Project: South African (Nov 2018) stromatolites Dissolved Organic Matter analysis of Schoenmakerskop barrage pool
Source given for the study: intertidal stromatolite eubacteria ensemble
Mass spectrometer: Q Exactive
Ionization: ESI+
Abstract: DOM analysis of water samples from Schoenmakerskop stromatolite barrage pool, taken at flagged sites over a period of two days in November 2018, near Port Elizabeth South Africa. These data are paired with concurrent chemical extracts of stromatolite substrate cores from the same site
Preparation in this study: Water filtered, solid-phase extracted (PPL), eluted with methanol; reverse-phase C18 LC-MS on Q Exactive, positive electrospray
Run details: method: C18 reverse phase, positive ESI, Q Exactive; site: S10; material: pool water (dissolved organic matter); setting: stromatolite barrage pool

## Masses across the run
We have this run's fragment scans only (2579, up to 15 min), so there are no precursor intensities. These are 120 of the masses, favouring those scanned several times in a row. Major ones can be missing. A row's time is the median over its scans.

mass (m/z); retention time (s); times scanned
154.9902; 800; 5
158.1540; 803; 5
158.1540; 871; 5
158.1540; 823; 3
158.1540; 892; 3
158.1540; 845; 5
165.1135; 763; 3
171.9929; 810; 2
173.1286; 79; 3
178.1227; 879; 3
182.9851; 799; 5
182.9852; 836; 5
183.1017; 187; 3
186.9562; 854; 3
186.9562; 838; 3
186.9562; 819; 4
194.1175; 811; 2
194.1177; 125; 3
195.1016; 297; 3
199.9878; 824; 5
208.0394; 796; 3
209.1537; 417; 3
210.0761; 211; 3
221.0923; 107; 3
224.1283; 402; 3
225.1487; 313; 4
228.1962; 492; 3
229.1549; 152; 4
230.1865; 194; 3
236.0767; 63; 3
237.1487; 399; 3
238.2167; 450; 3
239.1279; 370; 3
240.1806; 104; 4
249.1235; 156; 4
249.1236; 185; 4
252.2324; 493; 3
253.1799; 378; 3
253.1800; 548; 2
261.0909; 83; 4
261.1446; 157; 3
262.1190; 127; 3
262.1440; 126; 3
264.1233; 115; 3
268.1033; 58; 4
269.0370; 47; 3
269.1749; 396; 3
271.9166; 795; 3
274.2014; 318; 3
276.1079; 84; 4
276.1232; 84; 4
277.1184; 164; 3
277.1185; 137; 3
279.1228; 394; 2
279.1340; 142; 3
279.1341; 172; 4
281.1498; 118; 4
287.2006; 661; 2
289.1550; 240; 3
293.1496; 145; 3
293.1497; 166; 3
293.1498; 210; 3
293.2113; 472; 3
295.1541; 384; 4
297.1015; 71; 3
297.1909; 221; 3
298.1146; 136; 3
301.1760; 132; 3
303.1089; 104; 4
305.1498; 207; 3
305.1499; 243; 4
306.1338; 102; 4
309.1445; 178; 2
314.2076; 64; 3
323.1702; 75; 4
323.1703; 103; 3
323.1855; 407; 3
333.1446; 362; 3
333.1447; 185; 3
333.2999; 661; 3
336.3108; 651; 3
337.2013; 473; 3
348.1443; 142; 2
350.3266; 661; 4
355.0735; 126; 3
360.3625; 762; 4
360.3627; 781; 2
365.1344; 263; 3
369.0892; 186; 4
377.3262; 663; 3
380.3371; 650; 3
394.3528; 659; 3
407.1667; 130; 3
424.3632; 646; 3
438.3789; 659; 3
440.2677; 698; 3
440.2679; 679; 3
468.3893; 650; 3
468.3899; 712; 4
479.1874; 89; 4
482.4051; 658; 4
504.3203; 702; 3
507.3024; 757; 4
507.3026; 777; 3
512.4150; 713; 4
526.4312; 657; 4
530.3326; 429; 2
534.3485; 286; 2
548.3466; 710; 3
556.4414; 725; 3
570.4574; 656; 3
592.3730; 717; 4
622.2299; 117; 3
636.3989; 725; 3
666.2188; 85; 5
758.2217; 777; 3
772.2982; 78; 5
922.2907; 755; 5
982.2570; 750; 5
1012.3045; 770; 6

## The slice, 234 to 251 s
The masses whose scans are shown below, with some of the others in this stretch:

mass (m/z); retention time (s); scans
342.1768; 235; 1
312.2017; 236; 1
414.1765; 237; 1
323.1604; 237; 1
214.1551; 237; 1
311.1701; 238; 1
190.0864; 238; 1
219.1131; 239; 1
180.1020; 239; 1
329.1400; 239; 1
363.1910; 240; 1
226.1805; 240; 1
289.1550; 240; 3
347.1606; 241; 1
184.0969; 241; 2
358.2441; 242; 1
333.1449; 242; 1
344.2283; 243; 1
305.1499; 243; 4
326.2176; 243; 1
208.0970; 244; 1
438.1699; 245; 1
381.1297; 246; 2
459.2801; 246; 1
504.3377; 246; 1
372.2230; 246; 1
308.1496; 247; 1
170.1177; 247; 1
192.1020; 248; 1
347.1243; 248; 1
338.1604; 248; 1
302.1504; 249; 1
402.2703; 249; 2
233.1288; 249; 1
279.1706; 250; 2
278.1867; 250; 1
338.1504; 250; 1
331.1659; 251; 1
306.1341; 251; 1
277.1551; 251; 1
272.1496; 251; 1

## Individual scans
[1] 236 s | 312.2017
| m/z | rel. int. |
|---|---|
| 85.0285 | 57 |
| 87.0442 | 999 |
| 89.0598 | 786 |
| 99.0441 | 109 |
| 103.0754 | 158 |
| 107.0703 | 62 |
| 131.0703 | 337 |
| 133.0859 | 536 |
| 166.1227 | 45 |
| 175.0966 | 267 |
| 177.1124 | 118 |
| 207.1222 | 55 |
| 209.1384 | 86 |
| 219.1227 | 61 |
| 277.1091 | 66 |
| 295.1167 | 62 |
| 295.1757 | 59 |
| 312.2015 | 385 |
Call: Likely formula C13H26O7 ([M+NH4]+, ion C13H30NO7+).
Structure candidates for C13H26O7 [M+NH4]+, most likely first: 29% COCCOCCOCCOCCOCCC(=O)OC | 4% OCCOCCOCCOCCOCCOCC1CO1 | 4% COCCOCCOCCOCCOCCOCC=O | 63% none of these
Peaks: m/z 312.2015 precursor | m/z 295.1757 C13H27O7+ (NH3 lost) | m/z 219.1227 C10H19O5+ | m/z 209.1384 C9H21O5+ | m/z 207.1222 C9H19O5+ | m/z 177.1124 C8H17O4+ | m/z 166.1227 C10H16NO+ | m/z 133.0859 C6H13O3+ | m/z 131.0703 C6H11O3+ | m/z 107.0703 C4H11O3+ | m/z 103.0754 C5H11O2+ | m/z 99.0441 C5H7O2+ | m/z 89.0598 C4H9O2+ | m/z 87.0442 C4H7O2+ | m/z 85.0285 C4H5O2+

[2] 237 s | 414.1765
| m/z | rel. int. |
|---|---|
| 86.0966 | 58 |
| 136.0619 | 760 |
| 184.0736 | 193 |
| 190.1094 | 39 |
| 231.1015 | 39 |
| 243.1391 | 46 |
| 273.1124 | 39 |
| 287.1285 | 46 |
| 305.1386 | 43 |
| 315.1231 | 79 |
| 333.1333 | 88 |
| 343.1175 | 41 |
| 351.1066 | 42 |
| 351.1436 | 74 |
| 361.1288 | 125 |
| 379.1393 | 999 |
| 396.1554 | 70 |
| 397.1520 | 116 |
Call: Likely formula C19H24O9 ([M+NH4]+, ion C19H28NO9+).
Peaks: m/z 379.1393 C19H23O8+ (H2O + NH3 lost) | m/z 361.1288 C19H21O7+ (2 H2O + NH3 lost) | m/z 351.1436 C18H23O7+ (CH5NO2 lost) | m/z 351.1066 C17H19O8+ | m/z 343.1175 C19H19O6+ | m/z 333.1333 C18H21O6+ | m/z 315.1231 C18H19O5+ | m/z 305.1386 C17H21O5+ | m/z 287.1285 C17H19O4+

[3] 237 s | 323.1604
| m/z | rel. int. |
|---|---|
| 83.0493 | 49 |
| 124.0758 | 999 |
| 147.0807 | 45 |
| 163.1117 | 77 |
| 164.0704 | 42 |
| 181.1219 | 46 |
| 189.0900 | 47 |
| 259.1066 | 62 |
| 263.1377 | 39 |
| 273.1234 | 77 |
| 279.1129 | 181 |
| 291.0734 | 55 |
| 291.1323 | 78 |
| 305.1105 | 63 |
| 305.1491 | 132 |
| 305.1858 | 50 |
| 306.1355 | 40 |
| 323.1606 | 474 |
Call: Composition C16H23N2O5+; not identified further.
Peaks: m/z 323.1606 precursor | m/z 305.1491 C16H21N2O4+ (H2O lost) | m/z 273.1234 C15H17N2O3+ | m/z 189.0900 C12H13O2+ | m/z 181.1219 C11H17O2+ | m/z 164.0704 C9H10NO2+ | m/z 163.1117 C11H15O+ | m/z 147.0807 C10H11O+ | m/z 124.0758 C7H10NO+ | m/z 83.0493 C5H7O+

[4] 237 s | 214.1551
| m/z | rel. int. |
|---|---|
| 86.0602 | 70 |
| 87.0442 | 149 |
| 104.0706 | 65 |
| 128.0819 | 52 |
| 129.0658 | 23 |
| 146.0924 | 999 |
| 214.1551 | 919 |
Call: Likely formula C10H19N3O2 ([M+H]+, ion C10H20N3O2+).
Structure candidates for C10H19N3O2 [M+H]+, most likely first: 21% CC(C)=CCNC(N)=NCCCC(=O)O | 10% N-(3-carboxypropyl)-N-(3-methyl-2-butenyl) guanidine, CC(C)=CCN(CCCC(=O)O)C(=N)N | 6% CC(C)=CCOC(=O)CCCN=C(N)N (in silico) | 63% none of these
Peaks: m/z 214.1551 precursor | m/z 146.0924 C5H12N3O2+ (C5H8 lost) | m/z 128.0819 C5H10N3O+ (C5H10O lost) | m/z 104.0706 C4H10NO2+ | m/z 87.0442 C4H7O2+ | m/z 86.0602 C4H8NO+

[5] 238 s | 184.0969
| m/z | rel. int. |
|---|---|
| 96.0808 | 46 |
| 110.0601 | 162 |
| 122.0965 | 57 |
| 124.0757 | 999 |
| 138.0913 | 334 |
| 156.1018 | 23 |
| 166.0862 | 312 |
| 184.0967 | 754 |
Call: Likely formula C9H13NO3 ([M+H]+, ion C9H14NO3+).
Structure candidates for C9H13NO3 [M+H]+, most likely first: 7% CC1(C)OC(=O)C2C(=O)NCCC21 | 4% O=C(O)CC12CCCN1C(=O)CC2 (in silico) | 89% none of these
Peaks: m/z 184.0967 precursor | m/z 166.0862 C9H12NO2+ (H2O lost) | m/z 138.0913 C8H12NO+ (CH2O2 lost) | m/z 124.0757 C7H10NO+ (C2H4O2 lost) | m/z 122.0965 C8H12N+ (CH2O3 lost) | m/z 110.0601 C6H8NO+ (C3H6O2 lost) | m/z 96.0808 C6H10N+ (C3H4O3 lost)

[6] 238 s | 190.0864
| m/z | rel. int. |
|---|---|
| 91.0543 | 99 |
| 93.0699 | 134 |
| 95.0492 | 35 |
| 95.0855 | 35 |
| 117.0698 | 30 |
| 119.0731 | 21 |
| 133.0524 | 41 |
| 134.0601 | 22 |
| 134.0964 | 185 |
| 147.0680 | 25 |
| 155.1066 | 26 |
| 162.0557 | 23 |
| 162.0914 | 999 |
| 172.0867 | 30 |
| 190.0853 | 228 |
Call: Composition C11H12NO2+; not identified further.
Structure candidates for C11H11NO2 [M+H]+, most likely first: 33% N-(4-formylphenyl)-2-methylprop-2-enamide, C=C(C)C(=O)Nc1ccc(C=O)cc1 | 67% none of these
Peaks: m/z 190.0853 precursor | m/z 162.0914 C10H12NO+ (CO lost) | m/z 134.0964 C9H12N+ (C2O2 lost) | m/z 93.0699 C7H9+ (C4H3NO2 lost) | m/z 91.0543 C7H7+ (C4H5NO2 lost)

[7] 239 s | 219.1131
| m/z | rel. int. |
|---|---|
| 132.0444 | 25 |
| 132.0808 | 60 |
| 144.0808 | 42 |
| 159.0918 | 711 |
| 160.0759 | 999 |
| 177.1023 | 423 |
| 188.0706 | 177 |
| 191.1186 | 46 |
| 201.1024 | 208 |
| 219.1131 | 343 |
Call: Likely formula C12H14N2O2 ([M+H]+, ion C12H15N2O2+). Class: Indoles and derivatives.
Structure candidates for C12H14N2O2 [M+H]+, most likely first: 11% N-Acetylserotonin, CC(=O)NCCc1c[nH]c2ccc(O)cc12 | 3% 3a-acetoxyl-1,2,3,3a,8,8a-hexahydropyrrolo-[2,3-b]indol, CC(=O)OC12CCNC1Nc1ccccc12 | 86% none of these
Peaks: m/z 219.1131 precursor | m/z 201.1024 C12H13N2O+ (H2O lost) | m/z 191.1186 C11H15N2O+ (CO lost) | m/z 188.0706 C11H10NO2+ (CH5N lost) | m/z 177.1023 C10H13N2O+ (C2H2O lost) | m/z 160.0759 C10H10NO+ (C2H5NO lost) | m/z 159.0918 C10H11N2+ (C2H4O2 lost) | m/z 144.0808 C10H10N+ (C2H5NO2 lost) | m/z 132.0808 C9H10N+ (C3H5NO2 lost)

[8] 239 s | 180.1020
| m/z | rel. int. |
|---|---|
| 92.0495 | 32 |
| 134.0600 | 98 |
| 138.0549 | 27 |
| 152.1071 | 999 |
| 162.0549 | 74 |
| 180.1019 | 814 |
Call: Best structure, with high confidence: fusaric acid, CCCCc1ccc(C(=O)O)nc1 (C10H13NO2, [M+H]+). Class: Pyridines and derivatives.
Structure candidates for C10H13NO2 [M+H]+, most likely first: 95% fusaric acid, CCCCc1ccc(C(=O)O)nc1 | 5% none of these
Peaks: m/z 180.1019 precursor | m/z 152.1071 C9H14NO+ (CO lost) | m/z 134.0600 C8H8NO+ (C2H6O lost)

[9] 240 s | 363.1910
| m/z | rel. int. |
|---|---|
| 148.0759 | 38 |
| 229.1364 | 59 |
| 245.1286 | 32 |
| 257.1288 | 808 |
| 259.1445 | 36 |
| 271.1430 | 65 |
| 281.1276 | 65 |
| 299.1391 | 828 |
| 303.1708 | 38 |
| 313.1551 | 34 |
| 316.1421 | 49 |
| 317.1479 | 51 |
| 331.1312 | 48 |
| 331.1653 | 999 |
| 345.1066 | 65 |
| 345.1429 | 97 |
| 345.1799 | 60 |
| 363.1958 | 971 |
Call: Ranked ion formulas (unconfirmed): C19H27N2O5+ 0.87. If right, neutral C19H26N2O5, [M+H]+. If C19H27N2O5+: peaks explained: 345.1799 C19H25N2O4+, 331.1653 C18H23N2O4+, 299.1391 C17H19N2O3+, 281.1276 C17H17N2O2+, 271.1430 C16H19N2O2+, 257.1288 C15H17N2O2+. Precursor loses CH4O to 331.1653.

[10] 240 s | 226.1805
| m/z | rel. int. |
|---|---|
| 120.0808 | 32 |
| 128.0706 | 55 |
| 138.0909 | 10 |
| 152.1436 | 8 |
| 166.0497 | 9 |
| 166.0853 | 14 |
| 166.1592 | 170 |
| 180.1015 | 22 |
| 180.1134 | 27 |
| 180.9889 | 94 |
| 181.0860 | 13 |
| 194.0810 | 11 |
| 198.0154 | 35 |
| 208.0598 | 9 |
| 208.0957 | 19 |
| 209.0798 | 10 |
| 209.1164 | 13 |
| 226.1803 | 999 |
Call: Tentative composition C13H24NO2+. This scan alone may not settle the call.
Peaks: m/z 226.1803 precursor | m/z 180.1134 C11H16O2+• | m/z 166.1592 C11H20N+ (C2H4O2 lost) | m/z 152.1436 C10H18N+ (C3H6O2 lost) | m/z 138.0909 C8H12NO+ (C5H12O lost) | m/z 128.0706 C6H10NO2+ (C7H14 lost) | m/z 120.0808 C8H10N+

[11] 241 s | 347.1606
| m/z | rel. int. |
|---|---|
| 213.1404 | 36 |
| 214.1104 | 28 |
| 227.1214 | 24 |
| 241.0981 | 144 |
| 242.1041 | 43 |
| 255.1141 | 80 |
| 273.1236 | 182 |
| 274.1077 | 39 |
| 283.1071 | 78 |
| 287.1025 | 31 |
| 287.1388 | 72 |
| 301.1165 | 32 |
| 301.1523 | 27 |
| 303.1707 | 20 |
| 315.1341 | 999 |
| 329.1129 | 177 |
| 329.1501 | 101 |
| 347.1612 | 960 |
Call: Likely formula C18H22N2O5 ([M+H]+, ion C18H23N2O5+).
Peaks: m/z 347.1612 precursor | m/z 329.1501 C18H21N2O4+ (H2O lost) | m/z 315.1341 C17H19N2O4+ (CH4O lost) | m/z 287.1388 C16H19N2O3+ (C2H4O2 lost) | m/z 283.1071 C16H15N2O3+ | m/z 273.1236 C15H17N2O3+ (C3H6O2 lost)

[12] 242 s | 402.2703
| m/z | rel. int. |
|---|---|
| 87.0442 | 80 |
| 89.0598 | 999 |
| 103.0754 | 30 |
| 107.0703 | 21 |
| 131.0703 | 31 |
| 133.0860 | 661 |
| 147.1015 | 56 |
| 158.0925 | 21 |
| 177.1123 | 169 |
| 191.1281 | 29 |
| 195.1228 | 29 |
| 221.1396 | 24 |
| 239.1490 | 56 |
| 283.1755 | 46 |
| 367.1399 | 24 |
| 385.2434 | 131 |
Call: Likely formula C17H36O9 ([M+NH4]+, ion C17H40NO9+). Class: Organooxygen compounds.
Peaks: m/z 385.2434 C17H37O9+ (NH3 lost) | m/z 283.1755 C12H27O7+ | m/z 239.1490 C10H23O6+ | m/z 177.1123 C8H17O4+ | m/z 147.1015 C7H15O3+ | m/z 133.0860 C6H13O3+ | m/z 89.0598 C4H9O2+ | m/z 87.0442 C4H7O2+

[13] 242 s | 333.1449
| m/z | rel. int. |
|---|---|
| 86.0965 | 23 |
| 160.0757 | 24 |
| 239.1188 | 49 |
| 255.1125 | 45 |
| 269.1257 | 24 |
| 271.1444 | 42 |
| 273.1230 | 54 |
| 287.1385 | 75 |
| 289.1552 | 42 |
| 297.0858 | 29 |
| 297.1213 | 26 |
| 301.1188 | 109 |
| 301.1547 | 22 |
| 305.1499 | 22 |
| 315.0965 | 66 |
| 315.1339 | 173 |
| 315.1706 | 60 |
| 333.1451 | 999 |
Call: Tentative composition C17H21N2O5+.
Peaks: m/z 333.1451 precursor | m/z 315.1339 C17H19N2O4+ (H2O lost) | m/z 305.1499 C16H21N2O4+ (CO lost) | m/z 301.1188 C16H17N2O4+ (CH4O lost) | m/z 289.1552 C16H21N2O3+ (CO2 lost) | m/z 287.1385 C16H19N2O3+ (CH2O2 lost) | m/z 273.1230 C15H17N2O3+ (C2H4O2 lost) | m/z 271.1444 C16H19N2O2+ (CH2O3 lost) | m/z 269.1257 C13H19NO5+• | m/z 255.1125 C15H15N2O2+ (C2H6O3 lost) | m/z 239.1188 C15H15N2O+ (C2H6O4 lost) | m/z 160.0757 C10H10NO+ | m/z 86.0965 C5H12N+

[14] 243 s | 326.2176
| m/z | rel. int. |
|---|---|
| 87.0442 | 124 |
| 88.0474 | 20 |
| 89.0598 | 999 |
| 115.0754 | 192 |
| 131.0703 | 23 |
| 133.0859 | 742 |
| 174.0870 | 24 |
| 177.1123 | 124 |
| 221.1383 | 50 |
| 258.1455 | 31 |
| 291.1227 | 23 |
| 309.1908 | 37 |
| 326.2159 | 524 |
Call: Likely formula C14H28O7 ([M+NH4]+, ion C14H32NO7+).
Structure candidates, most likely first: 45% 21-Crown-7, C1COCCOCCOCCOCCOCCOCCO1 as [M+NH4]+ | 12% C=COCCOCCOCCOCCOCCOCCO as [M+NH4]+ | 7% 2-methyl-1,3,6,9,12,15,18-heptaoxacycloicosane, CC1OCCOCCOCCOCCOCCOCCO1 as [M+NH4]+ | 3% NCCOCCOCCOCCOCCOCCOCCO as [M+H]+ | 33% none of these
Peaks: m/z 326.2159 precursor | m/z 221.1383 C10H21O5+ | m/z 177.1123 C8H17O4+ | m/z 133.0859 C6H13O3+ | m/z 115.0754 C6H11O2+ | m/z 89.0598 C4H9O2+ | m/z 87.0442 C4H7O2+

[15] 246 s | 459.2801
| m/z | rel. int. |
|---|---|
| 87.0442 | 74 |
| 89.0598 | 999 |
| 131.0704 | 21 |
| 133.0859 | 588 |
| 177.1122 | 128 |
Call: Composition C20H43O11+; not identified further. Class: Organooxygen compounds.
Peaks: m/z 177.1122 C8H17O4+ | m/z 133.0859 C6H13O3+ | m/z 89.0598 C4H9O2+ | m/z 87.0442 C4H7O2+

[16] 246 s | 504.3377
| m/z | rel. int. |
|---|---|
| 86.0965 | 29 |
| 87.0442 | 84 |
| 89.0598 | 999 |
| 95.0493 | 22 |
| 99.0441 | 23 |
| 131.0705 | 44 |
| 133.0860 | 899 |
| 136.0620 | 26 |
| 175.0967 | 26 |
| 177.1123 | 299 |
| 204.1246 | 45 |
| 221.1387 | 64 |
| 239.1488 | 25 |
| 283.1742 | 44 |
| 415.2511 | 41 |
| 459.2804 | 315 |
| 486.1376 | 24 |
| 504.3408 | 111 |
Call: Likely formula C22H46O11 ([M+NH4]+, ion C22H50NO11+).
Structure candidates for C22H46O11 [M+NH4]+, most likely first: 58% CCOCCOCCOCCOCCOCCOCCOCCOCCOCCOCCO | 3% OCCOCCOCCOCCOCCCCOCCOCCOCCOCCOCCO | 39% none of these
Peaks: m/z 504.3408 precursor | m/z 459.2804 C20H43O11+ (C2H7N lost) | m/z 283.1742 C12H27O7+ | m/z 221.1387 C10H21O5+ | m/z 177.1123 C8H17O4+ | m/z 133.0860 C6H13O3+ | m/z 131.0705 C6H11O3+ | m/z 89.0598 C4H9O2+ | m/z 87.0442 C4H7O2+

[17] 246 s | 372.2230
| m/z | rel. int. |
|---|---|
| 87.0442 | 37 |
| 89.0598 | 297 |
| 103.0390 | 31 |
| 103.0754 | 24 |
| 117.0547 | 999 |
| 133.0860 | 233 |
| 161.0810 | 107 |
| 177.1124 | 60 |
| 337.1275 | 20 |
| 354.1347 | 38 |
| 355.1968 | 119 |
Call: Likely COC(=O)COCCOCCOCCOCCOCCOCCO (C15H30O9, [M+NH4]+). Class: Carboxylic acids and derivatives.
Structure candidates for C15H30O9 [M+NH4]+, most likely first: 73% COC(=O)COCCOCCOCCOCCOCCOCCO | 5% O=C(O)CCOCCOCCOCCOCCOCCOCCO | 22% none of these
Peaks: m/z 355.1968 C15H31O9+ (NH3 lost) | m/z 177.1124 C8H17O4+ (*CCOCCOCCOCCO) | m/z 161.0810 C7H13O4+ | m/z 133.0860 C6H13O3+ (*CCOCCOCCO) | m/z 117.0547 C5H9O3+ | m/z 89.0598 C4H9O2+ (*CCOCCO)

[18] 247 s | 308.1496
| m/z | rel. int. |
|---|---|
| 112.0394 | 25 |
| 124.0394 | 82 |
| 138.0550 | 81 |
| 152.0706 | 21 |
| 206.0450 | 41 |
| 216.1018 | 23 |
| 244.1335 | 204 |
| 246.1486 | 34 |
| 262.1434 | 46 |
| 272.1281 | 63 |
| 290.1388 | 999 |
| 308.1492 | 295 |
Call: Likely formula C16H21NO5 ([M+H]+, ion C16H22NO5+).
Peaks: m/z 308.1492 precursor | m/z 290.1388 C16H20NO4+ (H2O lost) | m/z 272.1281 C16H18NO3+ (2 H2O lost) | m/z 262.1434 C15H20NO3+ (CH2O2 lost) | m/z 244.1335 C15H18NO2+ (CH2O2 + H2O lost) | m/z 206.0450 C10H8NO4+ | m/z 138.0550 C7H8NO2+ | m/z 124.0394 C6H6NO2+

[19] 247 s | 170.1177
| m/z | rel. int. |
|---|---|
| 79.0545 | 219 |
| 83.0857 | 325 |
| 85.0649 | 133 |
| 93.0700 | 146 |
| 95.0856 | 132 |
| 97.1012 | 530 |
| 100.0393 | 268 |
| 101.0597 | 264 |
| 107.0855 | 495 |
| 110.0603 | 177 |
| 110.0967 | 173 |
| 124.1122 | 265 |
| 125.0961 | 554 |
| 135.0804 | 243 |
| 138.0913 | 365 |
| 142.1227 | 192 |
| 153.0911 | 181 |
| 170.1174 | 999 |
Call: Composition C9H16NO2+; not identified further.
Structure candidates for C9H17NO3 [M+H-H2O]+, most likely first: 10% 9-amino-9-oxononanoic acid, NC(=O)CCCCCCCC(=O)O | 90% none of these
Peaks: m/z 170.1174 precursor | m/z 153.0911 C9H13O2+ (NH3 lost) | m/z 142.1227 C8H16NO+ (CO lost) | m/z 138.0913 C8H12NO+ (CH4O lost) | m/z 135.0804 C9H11O+ (H2O + NH3 lost) | m/z 125.0961 C8H13O+ (CH3NO lost) | m/z 124.1122 C8H14N+ (CH2O2 lost) | m/z 110.0967 C7H12N+ (C2H4O2 lost) | m/z 110.0603 C6H8NO+ (C3H8O lost) | m/z 107.0855 C8H11+ (CH5NO2 lost) | m/z 101.0597 C5H9O2+ (C4H7N lost) | m/z 100.0393 C4H6NO2+ (C5H10 lost) | m/z 97.1012 C7H13+ (C2H3NO2 lost) | m/z 95.0856 C7H11+ (C2H5NO2 lost) | m/z 93.0700 C7H9+ (C2H7NO2 lost) | m/z 85.0649 C5H9O+ (C4H7NO lost) | m/z 83.0857 C6H11+ (C3H5NO2 lost) | m/z 79.0545 C6H7+ (C3H9NO2 lost)

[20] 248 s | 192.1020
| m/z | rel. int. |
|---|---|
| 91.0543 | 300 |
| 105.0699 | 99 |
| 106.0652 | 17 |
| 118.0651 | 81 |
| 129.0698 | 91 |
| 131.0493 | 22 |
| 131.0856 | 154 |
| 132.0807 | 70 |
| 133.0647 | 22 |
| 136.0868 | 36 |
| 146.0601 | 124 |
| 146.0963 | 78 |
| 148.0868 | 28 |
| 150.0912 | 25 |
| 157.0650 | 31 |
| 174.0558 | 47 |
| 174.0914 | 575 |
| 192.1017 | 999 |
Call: Composition C11H14NO2+; not identified further.
Peaks: m/z 192.1017 precursor | m/z 174.0914 C11H12NO+ (H2O lost) | m/z 157.0650 C11H9O+ (H2O + NH3 lost) | m/z 150.0912 C9H12NO+ (C2H2O lost) | m/z 146.0963 C10H12N+ (CH2O2 lost) | m/z 146.0601 C9H8NO+ (C2H6O lost) | m/z 132.0807 C9H10N+ (C2H4O2 lost) | m/z 131.0856 C10H11+ (CH3NO2 lost) | m/z 129.0698 C10H9+ (CH5NO2 lost) | m/z 118.0651 C8H8N+ (C3H6O2 lost) | m/z 105.0699 C8H9+ (C3H5NO2 lost) | m/z 91.0543 C7H7+

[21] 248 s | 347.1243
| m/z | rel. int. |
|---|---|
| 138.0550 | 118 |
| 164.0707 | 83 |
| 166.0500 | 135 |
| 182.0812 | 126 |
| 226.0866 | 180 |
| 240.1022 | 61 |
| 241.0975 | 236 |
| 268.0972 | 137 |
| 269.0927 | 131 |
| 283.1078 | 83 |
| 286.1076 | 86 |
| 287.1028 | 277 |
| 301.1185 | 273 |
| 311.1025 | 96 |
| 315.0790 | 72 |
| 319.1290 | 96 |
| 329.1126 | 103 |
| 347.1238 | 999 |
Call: Likely formula C17H18N2O6 ([M+H]+, ion C17H19N2O6+).
Peaks: m/z 347.1238 precursor | m/z 329.1126 C17H17N2O5+ (H2O lost) | m/z 319.1290 C16H19N2O5+ (CO lost) | m/z 311.1025 C17H15N2O4+ (2 H2O lost) | m/z 301.1185 C16H17N2O4+ (CH2O2 lost) | m/z 287.1028 C15H15N2O4+ (C2H4O2 lost) | m/z 286.1076 C16H16NO4+ (CH3NO2 lost) | m/z 283.1078 C16H15N2O3+ (CH2O2 + H2O lost) | m/z 269.0927 C15H13N2O3+ (C2H6O3 lost) | m/z 268.0972 C16H14NO3+ (CH5NO3 lost) | m/z 241.0975 C14H13N2O2+ | m/z 240.1022 C15H14NO2+ | m/z 226.0866 C14H12NO2+ | m/z 182.0812 C9H12NO3+ | m/z 166.0500 C8H8NO3+ | m/z 164.0707 C9H10NO2+ | m/z 138.0550 C7H8NO2+

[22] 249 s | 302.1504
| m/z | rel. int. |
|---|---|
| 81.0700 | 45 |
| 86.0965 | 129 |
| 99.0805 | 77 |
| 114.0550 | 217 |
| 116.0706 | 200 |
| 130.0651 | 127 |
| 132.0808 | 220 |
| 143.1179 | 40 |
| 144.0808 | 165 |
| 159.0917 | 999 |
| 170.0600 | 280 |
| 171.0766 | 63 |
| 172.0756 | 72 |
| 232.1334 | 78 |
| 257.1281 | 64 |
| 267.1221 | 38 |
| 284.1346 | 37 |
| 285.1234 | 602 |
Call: Level 3: C16H19N3O3 | [M+H]+ | trp-pro or isomer | NC(Cc1c[nH]c2ccccc12)C(=O)N1CCCC1C(=O)O.
Peaks: m/z 285.1234 C16H17N2O3+ (NH3 lost) | m/z 257.1281 C15H17N2O2+ (CH3NO lost) | m/z 170.0600 C11H8NO+ | m/z 159.0917 C10H11N2+ | m/z 144.0808 C10H10N+ | m/z 132.0808 C9H10N+

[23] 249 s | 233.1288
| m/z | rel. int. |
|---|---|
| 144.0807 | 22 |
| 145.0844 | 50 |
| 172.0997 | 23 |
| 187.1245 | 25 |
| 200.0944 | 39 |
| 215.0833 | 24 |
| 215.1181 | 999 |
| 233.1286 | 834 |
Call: Likely formula C13H16N2O2 ([M+H]+, ion C13H17N2O2+).
Peaks: m/z 233.1286 precursor | m/z 215.1181 C13H15N2O+ (H2O lost)

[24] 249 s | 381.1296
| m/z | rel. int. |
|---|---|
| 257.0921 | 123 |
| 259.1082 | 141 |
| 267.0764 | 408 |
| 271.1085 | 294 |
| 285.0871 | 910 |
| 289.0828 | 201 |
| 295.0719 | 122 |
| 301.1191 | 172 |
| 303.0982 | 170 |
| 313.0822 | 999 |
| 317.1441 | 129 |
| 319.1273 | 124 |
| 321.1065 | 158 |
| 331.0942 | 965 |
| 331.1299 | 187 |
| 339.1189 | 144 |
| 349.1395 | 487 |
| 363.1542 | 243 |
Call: Likely formula C17H20N2O8 ([M+H]+, ion C17H21N2O8+).
Peaks: m/z 339.1189 C15H19N2O7+ (C2H2O lost) | m/z 313.0822 C16H13N2O5+ | m/z 303.0982 C15H15N2O5+ (C2H6O3 lost) | m/z 301.1191 C16H17N2O4+ (CH4O4 lost) | m/z 295.0719 C16H11N2O4+ | m/z 285.0871 C15H13N2O4+ | m/z 271.1085 C15H15N2O3+ | m/z 267.0764 C15H11N2O3+ | m/z 259.1082 C14H15N2O3+ | m/z 257.0921 C14H13N2O3+

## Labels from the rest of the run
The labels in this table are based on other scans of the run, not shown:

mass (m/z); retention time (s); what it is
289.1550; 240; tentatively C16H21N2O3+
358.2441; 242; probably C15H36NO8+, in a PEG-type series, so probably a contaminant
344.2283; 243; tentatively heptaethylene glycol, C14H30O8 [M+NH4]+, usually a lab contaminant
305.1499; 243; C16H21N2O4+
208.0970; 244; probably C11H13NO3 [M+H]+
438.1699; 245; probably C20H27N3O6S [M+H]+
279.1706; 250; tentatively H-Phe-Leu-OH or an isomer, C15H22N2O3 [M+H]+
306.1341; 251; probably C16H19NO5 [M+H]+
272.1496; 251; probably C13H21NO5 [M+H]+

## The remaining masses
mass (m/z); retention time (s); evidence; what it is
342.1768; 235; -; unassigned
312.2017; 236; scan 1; probably C13H26O7 [M+NH4]+
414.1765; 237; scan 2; probably C19H24O9 [M+NH4]+
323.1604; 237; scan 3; C16H23N2O5+
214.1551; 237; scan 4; probably C10H19N3O2 [M+H]+
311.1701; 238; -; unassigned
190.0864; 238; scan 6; C11H12NO2+
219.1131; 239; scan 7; probably C12H14N2O2 [M+H]+
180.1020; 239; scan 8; fusaric acid, C10H13NO2 [M+H]+
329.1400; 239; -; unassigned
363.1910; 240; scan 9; unassigned
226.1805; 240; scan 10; tentatively C13H24NO2+
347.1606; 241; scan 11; probably C18H22N2O5 [M+H]+
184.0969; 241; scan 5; probably C9H13NO3 [M+H]+
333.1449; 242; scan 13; tentatively C17H21N2O5+
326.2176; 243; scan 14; probably C14H28O7 [M+NH4]+
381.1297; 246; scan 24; probably C17H20N2O8 [M+H]+
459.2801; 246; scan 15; C20H43O11+, in a PEG-type series, so probably a contaminant
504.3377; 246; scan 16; probably C22H46O11 [M+NH4]+, in a PEG-type series, so probably a contaminant
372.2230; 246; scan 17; likely COC(=O)COCCOCCOCCOCCOCCOCCO, C15H30O9 [M+NH4]+, usually a lab contaminant
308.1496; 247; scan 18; probably C16H21NO5 [M+H]+
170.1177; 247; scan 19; C9H16NO2+
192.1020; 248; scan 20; C11H14NO2+
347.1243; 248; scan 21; probably C17H18N2O6 [M+H]+
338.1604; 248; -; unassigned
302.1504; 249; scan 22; tentatively trp-pro or an isomer, C16H19N3O3 [M+H]+
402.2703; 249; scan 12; probably C17H36O9 [M+NH4]+, in a PEG-type series, so probably a contaminant
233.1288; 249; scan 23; probably C13H16N2O2 [M+H]+
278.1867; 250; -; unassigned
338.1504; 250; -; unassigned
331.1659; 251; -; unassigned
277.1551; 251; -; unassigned